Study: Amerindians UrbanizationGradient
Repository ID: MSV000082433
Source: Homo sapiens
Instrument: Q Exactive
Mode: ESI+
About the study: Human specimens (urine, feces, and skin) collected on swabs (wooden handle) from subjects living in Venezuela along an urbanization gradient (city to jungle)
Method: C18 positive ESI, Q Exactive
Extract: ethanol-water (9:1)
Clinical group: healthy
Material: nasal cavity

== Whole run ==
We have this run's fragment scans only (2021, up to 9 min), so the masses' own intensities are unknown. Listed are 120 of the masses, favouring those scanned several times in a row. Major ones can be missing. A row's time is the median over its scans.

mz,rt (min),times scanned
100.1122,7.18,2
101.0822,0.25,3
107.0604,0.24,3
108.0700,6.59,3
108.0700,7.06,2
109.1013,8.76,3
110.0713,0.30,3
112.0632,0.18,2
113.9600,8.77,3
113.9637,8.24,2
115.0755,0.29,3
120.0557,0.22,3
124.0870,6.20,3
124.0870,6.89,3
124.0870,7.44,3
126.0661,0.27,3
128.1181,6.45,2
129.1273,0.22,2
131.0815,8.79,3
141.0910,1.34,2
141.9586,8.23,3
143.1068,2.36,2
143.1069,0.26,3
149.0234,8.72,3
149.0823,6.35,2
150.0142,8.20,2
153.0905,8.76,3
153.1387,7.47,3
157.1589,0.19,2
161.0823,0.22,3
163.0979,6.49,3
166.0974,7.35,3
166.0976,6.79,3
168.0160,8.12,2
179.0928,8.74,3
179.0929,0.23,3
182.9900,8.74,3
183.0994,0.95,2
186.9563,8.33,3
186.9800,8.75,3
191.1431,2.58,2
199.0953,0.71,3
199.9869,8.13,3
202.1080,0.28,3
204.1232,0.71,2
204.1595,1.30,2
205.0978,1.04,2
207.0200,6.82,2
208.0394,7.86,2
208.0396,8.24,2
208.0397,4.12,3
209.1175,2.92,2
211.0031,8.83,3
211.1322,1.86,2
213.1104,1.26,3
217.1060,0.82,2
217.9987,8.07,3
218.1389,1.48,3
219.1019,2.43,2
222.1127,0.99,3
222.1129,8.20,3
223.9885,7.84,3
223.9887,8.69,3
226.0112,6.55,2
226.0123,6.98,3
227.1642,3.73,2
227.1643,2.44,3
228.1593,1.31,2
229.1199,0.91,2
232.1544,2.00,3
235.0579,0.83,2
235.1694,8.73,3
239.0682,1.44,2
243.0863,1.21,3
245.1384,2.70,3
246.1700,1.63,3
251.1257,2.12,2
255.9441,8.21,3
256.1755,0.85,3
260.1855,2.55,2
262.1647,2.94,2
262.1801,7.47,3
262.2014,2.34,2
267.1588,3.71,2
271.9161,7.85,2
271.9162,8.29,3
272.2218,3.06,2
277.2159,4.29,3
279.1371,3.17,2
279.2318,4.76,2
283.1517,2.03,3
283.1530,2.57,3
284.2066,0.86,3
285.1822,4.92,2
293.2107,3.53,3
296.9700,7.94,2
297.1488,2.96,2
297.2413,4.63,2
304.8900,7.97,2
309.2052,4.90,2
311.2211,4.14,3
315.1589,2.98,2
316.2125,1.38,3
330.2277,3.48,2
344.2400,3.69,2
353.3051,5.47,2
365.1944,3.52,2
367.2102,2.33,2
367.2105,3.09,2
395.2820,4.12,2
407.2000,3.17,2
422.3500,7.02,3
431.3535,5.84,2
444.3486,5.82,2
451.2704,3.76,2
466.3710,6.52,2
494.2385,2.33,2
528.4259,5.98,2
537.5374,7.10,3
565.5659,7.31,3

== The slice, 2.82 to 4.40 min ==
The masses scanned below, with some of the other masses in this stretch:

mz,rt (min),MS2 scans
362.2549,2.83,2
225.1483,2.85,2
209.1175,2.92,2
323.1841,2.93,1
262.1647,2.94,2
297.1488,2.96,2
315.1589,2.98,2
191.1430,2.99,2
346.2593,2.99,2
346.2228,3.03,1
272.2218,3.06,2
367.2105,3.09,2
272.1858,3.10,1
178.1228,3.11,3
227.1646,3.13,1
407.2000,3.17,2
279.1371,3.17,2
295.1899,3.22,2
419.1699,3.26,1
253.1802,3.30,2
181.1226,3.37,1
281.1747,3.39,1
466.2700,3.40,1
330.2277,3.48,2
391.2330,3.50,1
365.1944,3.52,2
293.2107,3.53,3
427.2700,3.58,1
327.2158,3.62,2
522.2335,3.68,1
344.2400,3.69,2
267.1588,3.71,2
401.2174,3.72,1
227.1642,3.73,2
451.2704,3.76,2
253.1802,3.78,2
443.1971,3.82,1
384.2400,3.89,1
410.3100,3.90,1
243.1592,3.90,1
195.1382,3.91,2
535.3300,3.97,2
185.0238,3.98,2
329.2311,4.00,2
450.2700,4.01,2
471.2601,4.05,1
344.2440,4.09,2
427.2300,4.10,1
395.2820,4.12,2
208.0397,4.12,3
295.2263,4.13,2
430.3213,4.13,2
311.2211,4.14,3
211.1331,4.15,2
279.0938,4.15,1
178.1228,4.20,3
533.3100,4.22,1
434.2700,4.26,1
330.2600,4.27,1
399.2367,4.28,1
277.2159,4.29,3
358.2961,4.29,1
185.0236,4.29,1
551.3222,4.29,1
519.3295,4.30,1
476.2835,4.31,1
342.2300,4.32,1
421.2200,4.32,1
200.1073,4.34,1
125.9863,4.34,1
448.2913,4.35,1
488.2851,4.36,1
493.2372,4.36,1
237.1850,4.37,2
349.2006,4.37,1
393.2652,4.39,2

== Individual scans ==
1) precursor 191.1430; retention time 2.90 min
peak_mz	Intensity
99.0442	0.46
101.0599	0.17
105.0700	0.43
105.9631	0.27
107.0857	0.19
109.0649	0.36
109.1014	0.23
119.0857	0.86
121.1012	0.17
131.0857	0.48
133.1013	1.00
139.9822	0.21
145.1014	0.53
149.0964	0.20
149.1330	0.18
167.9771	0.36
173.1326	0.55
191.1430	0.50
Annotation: Composition C13H19O+; not identified further. Confidence 1.00.

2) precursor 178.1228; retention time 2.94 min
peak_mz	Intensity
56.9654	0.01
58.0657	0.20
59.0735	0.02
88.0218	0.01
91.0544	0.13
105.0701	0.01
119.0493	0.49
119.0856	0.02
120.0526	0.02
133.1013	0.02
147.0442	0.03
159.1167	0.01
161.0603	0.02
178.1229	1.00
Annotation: Composition C11H16NO+; not identified further. Confidence 1.00.
Structure candidates for C11H16NO [M]+, most likely first: (3-formylphenyl)methyl-trimethylazanium, C[N+](C)(C)Cc1cccc(C=O)c1, p=0.30; (2-formylphenyl)methyl-trimethylazanium, C[N+](C)(C)Cc1ccccc1C=O, p=0.27; trimethyl(phenacyl)azanium, C[N+](C)(C)CC(=O)c1ccccc1, p=0.16; (4-formylphenyl)methyl-trimethylazanium, C[N+](C)(C)Cc1ccc(C=O)cc1, p=0.04; other, p=0.23

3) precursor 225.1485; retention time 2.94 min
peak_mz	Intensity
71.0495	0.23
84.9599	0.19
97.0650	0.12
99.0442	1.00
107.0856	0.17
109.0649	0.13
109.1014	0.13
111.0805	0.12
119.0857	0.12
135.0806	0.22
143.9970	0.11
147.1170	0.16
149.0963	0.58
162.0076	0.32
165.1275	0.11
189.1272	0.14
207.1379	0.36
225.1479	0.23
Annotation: Assigned ions: 149.0963 C10H13O+, 99.0442 C5H7O2+. Composition C13H21O3+; not identified further. Confidence 1.00.

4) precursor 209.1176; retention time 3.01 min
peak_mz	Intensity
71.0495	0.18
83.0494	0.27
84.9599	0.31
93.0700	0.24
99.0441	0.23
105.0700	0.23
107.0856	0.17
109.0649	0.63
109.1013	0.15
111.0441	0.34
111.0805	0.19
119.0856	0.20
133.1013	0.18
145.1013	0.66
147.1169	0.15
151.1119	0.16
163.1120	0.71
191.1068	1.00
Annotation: Composition C12H17O3+; not identified further. May be an in-source fragment. Confidence 1.00.

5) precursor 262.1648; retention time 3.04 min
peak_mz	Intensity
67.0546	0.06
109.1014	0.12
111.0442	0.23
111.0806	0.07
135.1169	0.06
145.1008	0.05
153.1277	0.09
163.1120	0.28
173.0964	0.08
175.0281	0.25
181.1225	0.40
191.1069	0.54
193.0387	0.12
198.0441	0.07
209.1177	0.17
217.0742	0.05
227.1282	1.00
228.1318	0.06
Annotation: Ion C12H24NO5+, likely [M+NH4]+ of C12H20O5; structure open. Confidence 0.96.

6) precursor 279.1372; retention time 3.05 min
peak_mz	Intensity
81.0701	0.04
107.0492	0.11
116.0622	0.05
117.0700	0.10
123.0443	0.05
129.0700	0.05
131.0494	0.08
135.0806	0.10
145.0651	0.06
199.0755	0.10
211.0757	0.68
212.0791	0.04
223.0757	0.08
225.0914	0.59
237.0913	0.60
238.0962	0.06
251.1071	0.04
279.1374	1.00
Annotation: Fragment formulas: 237.0913 C16H13O2+, 225.0914 C15H13O2+, 211.0757 C14H11O2+, 199.0755 C13H11O2+, 117.0700 C9H9+, 107.0492 C7H7O+. Ion C19H19O2+, likely [M+H]+ of C19H18O2; structure open. Confidence 0.90.

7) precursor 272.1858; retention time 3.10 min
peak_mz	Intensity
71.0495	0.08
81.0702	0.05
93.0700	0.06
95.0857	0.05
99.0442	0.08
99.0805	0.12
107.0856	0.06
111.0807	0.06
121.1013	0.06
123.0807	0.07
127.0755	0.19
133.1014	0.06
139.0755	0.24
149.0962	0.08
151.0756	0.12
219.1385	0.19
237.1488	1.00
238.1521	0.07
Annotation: Ion C14H26NO4+, likely [M+NH4]+ of C14H22O4; structure open. Confidence 0.98.
Structure candidates for C14H22O4 [M+NH4]+, most likely first: tetradecane-2,5,8,11-tetrone, CCCC(=O)CCC(=O)CCC(=O)CCC(C)=O, p=0.15; other, p=0.85

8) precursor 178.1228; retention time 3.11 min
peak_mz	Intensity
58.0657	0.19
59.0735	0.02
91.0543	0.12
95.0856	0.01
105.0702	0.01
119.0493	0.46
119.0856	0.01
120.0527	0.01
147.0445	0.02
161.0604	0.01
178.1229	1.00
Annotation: Fragments: 119.0493 C8H7O+, 91.0543 C7H7+, 58.0657 C3H8N+. Composition C11H16NO+; not identified further. Confidence 1.00.
Structure candidates for C11H16NO [M]+, most likely first: (2-formylphenyl)methyl-trimethylazanium, C[N+](C)(C)Cc1ccccc1C=O, p=0.16; trimethyl(phenacyl)azanium, C[N+](C)(C)CC(=O)c1ccccc1, p=0.09; (3-formylphenyl)methyl-trimethylazanium, C[N+](C)(C)Cc1cccc(C=O)c1, p=0.06; other, p=0.69

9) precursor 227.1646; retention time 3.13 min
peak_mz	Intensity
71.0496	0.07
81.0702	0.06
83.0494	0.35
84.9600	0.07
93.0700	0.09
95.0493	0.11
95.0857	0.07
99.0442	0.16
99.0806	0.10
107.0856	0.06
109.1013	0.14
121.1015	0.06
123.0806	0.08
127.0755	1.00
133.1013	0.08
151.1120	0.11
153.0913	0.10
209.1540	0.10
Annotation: Ion C13H23O3+, likely [M+H]+ of C13H22O3; structure open. Confidence 0.97.

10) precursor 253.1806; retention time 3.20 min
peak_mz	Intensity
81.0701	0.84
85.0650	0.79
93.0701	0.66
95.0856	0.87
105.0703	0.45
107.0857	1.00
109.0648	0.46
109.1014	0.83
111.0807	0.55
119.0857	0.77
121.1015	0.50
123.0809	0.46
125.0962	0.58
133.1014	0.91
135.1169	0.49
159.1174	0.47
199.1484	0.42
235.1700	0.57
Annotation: Tentative: 7-methylidene-10-oxo-4-propan-2-ylundec-5-enoic acid (C15H24O3, [M+H]+), C=C(C=CC(CCC(=O)O)C(C)C)CCC(C)=O, or a close isomer. The isomer Walleminone (C=C1CC(O)C(O)C(C)C(=O)CC2C1CC2(C)C) fits about as well. Compound class: Lipids and lipid-like molecules / Fatty Acyls.

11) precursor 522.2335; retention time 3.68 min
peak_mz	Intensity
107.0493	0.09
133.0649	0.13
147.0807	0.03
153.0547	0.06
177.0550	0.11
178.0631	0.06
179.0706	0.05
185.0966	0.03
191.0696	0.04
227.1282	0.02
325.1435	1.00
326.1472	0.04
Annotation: Ion C26H36NO10+, likely [M+NH4]+ of C26H32O10; structure open. Confidence 0.90.
Structure candidates for C26H32O10 [M+NH4]+, most likely first: Myricatomentoside I, COc1c2ccc(c1OC1OC(CO)C(O)C(O)C1O)CCCCC(=O)CCc1ccc(O)c(c1)O2, p=0.15; COc1cc2ccc1Oc1cc(ccc1O)CCC(OC1OC(CO)C(O)C(O)C1O)CC(=O)CC2, p=0.06; other, p=0.79

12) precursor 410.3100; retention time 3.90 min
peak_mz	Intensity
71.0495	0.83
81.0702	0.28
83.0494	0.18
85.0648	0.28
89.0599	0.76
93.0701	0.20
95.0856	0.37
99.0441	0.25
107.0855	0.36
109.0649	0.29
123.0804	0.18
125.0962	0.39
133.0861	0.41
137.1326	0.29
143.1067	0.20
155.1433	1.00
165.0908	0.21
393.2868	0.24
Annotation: Small ions: 137.1326 C10H17+, 107.0855 C8H11+, 95.0856 C7H11+, 89.0599 C4H9O2+, 71.0495 C4H7O+. Possible markers: 89.0599 (polyethylene glycol unit). Formula candidates: C20H44NO7+, score 0.61. Top candidate: [M+NH4]+ of C20H40O7. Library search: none.

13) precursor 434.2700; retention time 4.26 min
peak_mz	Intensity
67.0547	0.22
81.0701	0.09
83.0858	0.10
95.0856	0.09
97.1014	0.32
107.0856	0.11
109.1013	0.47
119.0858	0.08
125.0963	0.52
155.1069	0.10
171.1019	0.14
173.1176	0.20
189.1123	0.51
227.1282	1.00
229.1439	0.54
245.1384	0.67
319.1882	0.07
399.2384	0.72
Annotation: Small ions: 109.1013 C8H13+, 107.0856 C8H11+, 97.1014 C7H13+, 83.0858 C6H11+, 67.0547 C5H7+. No formula scored well. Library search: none.

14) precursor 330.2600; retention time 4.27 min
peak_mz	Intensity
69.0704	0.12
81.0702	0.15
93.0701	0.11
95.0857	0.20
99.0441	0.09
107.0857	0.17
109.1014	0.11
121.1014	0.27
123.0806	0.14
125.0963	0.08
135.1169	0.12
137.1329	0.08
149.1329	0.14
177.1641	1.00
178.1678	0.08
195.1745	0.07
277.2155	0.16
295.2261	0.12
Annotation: Small ions: 109.1014 C8H13+, 107.0857 C8H11+, 95.0857 C7H11+, 81.0702 C6H9+, 69.0704 C5H9+. No formula scored well. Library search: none.

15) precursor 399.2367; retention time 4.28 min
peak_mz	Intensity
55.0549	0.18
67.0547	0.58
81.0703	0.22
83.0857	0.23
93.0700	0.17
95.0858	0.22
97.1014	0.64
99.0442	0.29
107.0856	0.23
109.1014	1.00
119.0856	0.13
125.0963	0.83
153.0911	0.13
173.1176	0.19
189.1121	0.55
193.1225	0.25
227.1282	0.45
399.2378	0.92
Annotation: Tentative composition C21H35O7+. A better scan would help confirm this. Confidence 0.68.

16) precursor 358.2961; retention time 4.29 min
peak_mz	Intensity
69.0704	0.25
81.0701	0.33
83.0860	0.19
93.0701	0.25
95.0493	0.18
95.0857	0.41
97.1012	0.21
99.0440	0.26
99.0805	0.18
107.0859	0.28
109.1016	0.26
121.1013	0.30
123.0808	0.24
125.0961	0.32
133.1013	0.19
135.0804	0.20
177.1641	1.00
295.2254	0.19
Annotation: Ion C20H40NO4+, likely [M+NH4]+ of C20H36O4; structure open. Confidence 0.77.

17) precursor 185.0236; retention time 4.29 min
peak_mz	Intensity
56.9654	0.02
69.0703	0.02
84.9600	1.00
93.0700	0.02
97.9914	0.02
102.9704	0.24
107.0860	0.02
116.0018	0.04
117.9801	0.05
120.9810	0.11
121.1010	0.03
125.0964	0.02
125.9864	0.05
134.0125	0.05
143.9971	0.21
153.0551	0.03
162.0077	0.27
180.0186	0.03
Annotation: Probably not a sample metabolite as such: calcium adduct ion, CaC5H9N2O3+. Confidence 0.93.

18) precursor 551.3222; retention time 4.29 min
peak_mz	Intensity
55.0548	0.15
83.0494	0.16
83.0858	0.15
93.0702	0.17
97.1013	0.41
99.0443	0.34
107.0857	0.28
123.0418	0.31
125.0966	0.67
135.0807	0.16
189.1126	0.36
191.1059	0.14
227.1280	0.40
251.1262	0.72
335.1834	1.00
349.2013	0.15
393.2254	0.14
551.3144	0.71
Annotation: Small ions: 107.0857 C8H11+, 97.1013 C7H13+, 93.0702 C7H9+, 83.0858 C6H11+, 55.0548 C4H7+. No formula scored well. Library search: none.

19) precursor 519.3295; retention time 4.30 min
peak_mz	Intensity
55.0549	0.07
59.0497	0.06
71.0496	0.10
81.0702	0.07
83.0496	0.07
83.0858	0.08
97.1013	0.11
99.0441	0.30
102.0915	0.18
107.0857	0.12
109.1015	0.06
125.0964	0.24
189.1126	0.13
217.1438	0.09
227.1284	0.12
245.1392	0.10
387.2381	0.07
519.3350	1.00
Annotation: Small ions: 107.0857 C8H11+, 97.1013 C7H13+, 83.0858 C6H11+, 83.0496 C5H7O+, 71.0496 C4H7O+. Formula candidates: C25H47N2O9+, score 0.08. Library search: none.

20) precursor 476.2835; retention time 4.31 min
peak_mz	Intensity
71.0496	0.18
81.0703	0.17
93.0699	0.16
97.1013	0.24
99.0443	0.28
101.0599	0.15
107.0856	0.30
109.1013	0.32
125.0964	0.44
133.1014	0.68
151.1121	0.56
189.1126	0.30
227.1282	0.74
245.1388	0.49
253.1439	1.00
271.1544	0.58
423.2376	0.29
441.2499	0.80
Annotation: Ion C23H42NO9+, likely [M+NH4]+ of C23H38O9; structure open. A better scan would help confirm this. Confidence 0.71.

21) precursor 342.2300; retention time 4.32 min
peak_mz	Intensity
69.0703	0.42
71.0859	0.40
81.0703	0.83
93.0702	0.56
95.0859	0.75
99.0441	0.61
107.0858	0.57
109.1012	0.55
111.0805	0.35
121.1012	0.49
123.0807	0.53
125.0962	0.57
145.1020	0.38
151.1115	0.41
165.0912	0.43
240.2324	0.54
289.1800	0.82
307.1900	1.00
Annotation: Tentative composition C18H32NO5+. This ion alone may not settle the call. Confidence 0.58.

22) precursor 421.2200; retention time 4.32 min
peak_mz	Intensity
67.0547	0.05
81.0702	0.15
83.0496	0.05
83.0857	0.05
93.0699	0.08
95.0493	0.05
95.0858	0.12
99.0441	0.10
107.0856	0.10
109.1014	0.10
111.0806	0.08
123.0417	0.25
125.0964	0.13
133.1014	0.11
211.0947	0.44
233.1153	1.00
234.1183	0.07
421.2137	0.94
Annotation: Small ions: 133.1014 C10H13+, 109.1014 C8H13+, 107.0856 C8H11+, 95.0858 C7H11+, 81.0702 C6H9+. Formula candidates: C21H34NaO7+, score 0.15. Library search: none.

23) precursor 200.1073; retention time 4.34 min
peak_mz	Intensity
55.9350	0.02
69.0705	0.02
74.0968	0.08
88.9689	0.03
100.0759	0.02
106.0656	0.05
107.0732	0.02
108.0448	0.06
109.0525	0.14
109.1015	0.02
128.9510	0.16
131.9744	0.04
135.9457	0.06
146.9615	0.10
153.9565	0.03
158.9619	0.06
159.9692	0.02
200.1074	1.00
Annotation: Fragments: 108.0448 C6H6NO+, 106.0656 C7H8N+, 100.0759 C5H10NO+. Ion C13H14NO+, likely [M+H]+ of C13H13NO; structure open.

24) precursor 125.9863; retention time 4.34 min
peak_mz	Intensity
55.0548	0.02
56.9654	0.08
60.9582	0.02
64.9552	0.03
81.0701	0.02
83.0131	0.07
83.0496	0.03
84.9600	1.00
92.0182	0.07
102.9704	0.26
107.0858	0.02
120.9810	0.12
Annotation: Probably not a sample metabolite as such: calcium adduct ion, CaC3H4NO2+. Confidence 0.65.

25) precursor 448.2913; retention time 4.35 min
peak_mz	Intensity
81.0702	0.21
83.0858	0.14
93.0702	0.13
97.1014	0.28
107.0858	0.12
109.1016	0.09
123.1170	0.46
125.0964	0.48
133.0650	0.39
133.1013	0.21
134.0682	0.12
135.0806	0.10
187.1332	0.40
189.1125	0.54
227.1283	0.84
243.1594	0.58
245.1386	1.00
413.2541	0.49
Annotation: Precursor loses H2O + NH3 to 413.2541. Tentative composition C22H42NO8+.

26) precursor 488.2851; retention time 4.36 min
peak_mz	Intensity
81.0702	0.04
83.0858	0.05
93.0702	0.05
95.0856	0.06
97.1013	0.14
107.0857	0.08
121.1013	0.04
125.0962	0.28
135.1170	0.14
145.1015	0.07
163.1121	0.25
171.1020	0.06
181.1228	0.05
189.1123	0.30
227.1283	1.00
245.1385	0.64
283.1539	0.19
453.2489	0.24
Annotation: Precursor loses H2O + NH3 to 453.2489. Ion C24H42NO9+, likely [M+NH4]+ of C24H38O9; structure open. This ion alone may not settle the call. Confidence 0.74.

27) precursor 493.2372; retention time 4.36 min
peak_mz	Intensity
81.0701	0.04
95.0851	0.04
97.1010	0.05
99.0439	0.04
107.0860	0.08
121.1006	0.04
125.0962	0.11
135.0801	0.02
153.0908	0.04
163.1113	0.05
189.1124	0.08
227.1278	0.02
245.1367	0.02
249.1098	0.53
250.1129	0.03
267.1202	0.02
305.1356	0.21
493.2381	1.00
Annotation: Comes out with scan 26, and together they fit one molecule, C24H38O9, as [M+NH4]+ there and [M+Na]+ here. So this ion is probably C24H38NaO9+.

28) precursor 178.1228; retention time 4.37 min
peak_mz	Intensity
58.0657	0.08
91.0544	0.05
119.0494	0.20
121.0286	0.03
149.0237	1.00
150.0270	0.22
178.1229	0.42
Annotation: Precursor loses C3H9N to 119.0494. Tentative composition C11H16NO+. A better scan would help confirm this. Some main peaks are unassigned, so the spectrum may be mixed.

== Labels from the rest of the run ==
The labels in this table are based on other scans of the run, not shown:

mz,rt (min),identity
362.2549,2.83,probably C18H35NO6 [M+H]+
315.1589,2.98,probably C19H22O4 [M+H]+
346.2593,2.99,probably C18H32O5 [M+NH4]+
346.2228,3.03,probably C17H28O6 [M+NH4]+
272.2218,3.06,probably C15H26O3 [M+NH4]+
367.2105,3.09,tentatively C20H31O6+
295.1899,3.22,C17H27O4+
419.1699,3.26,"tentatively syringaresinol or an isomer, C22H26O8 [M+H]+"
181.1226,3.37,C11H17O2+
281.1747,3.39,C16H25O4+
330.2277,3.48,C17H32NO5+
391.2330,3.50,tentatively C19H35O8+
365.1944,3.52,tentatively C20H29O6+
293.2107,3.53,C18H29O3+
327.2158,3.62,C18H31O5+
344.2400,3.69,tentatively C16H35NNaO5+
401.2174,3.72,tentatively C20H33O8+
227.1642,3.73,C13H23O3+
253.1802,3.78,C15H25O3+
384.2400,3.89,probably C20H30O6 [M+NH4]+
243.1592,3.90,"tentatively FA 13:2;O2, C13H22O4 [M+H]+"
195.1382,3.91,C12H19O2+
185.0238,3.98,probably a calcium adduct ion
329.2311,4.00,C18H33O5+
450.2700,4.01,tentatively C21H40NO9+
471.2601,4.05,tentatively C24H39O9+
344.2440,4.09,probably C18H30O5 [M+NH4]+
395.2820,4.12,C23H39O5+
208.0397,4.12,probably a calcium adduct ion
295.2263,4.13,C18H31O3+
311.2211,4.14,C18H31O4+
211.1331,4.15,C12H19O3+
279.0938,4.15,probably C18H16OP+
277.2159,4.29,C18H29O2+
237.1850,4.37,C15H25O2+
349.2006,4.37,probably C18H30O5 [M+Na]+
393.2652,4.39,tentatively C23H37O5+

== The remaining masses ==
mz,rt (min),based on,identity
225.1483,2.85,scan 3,C13H21O3+
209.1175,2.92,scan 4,C12H17O3+
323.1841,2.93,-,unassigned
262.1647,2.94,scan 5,probably C12H20O5 [M+NH4]+
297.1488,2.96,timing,probably [M+H-H2O]+ of the molecule that gives 315.1589 (C19H22O4)
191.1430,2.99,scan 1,C13H19O+
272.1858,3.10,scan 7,probably C14H22O4 [M+NH4]+
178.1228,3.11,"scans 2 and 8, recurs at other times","C11H16NO+ (perhaps background, or a peak's tail)"
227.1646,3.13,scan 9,probably C13H22O3 [M+H]+
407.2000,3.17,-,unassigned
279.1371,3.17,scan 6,probably C19H18O2 [M+H]+
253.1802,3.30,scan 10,"tentatively 7-methylidene-10-oxo-4-propan-2-ylundec-5-enoic acid or an isomer, C15H24O3 [M+H]+"
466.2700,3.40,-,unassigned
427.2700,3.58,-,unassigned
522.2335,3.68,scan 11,probably C26H32O10 [M+NH4]+
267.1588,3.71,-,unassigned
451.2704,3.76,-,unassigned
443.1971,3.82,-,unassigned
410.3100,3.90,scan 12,unassigned
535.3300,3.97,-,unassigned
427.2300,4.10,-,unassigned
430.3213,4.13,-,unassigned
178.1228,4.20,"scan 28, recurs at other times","tentatively C11H16NO+ (the spectrum may be mixed) (perhaps background, or a peak's tail)"
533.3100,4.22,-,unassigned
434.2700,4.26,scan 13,unassigned
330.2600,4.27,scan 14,unassigned
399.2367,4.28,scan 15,tentatively C21H35O7+
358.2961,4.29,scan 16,probably C20H36O4 [M+NH4]+
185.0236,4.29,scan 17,probably a calcium adduct ion
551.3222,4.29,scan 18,unassigned
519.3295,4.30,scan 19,unassigned
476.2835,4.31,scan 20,probably C23H38O9 [M+NH4]+
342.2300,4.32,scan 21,tentatively C18H32NO5+
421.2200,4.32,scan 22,unassigned
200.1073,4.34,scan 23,probably C13H13NO [M+H]+
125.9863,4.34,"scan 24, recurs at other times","probably a calcium adduct ion (perhaps background, or a peak's tail)"
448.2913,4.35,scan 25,tentatively C22H42NO8+
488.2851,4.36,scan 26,probably C24H38O9 [M+NH4]+
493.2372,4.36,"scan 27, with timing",probably [M+Na]+ of the molecule that gives 488.2851 (C24H38O9)

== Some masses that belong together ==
- At 2.98 min, 2 masses probably come from one molecule, C19H22O4: 315.1589 [M+H]+ and 297.1488 [M+H-H2O]+.
- At 4.36 min, 2 masses probably come from one molecule, C24H38O9: 488.2851 [M+NH4]+ and 493.2372 [M+Na]+.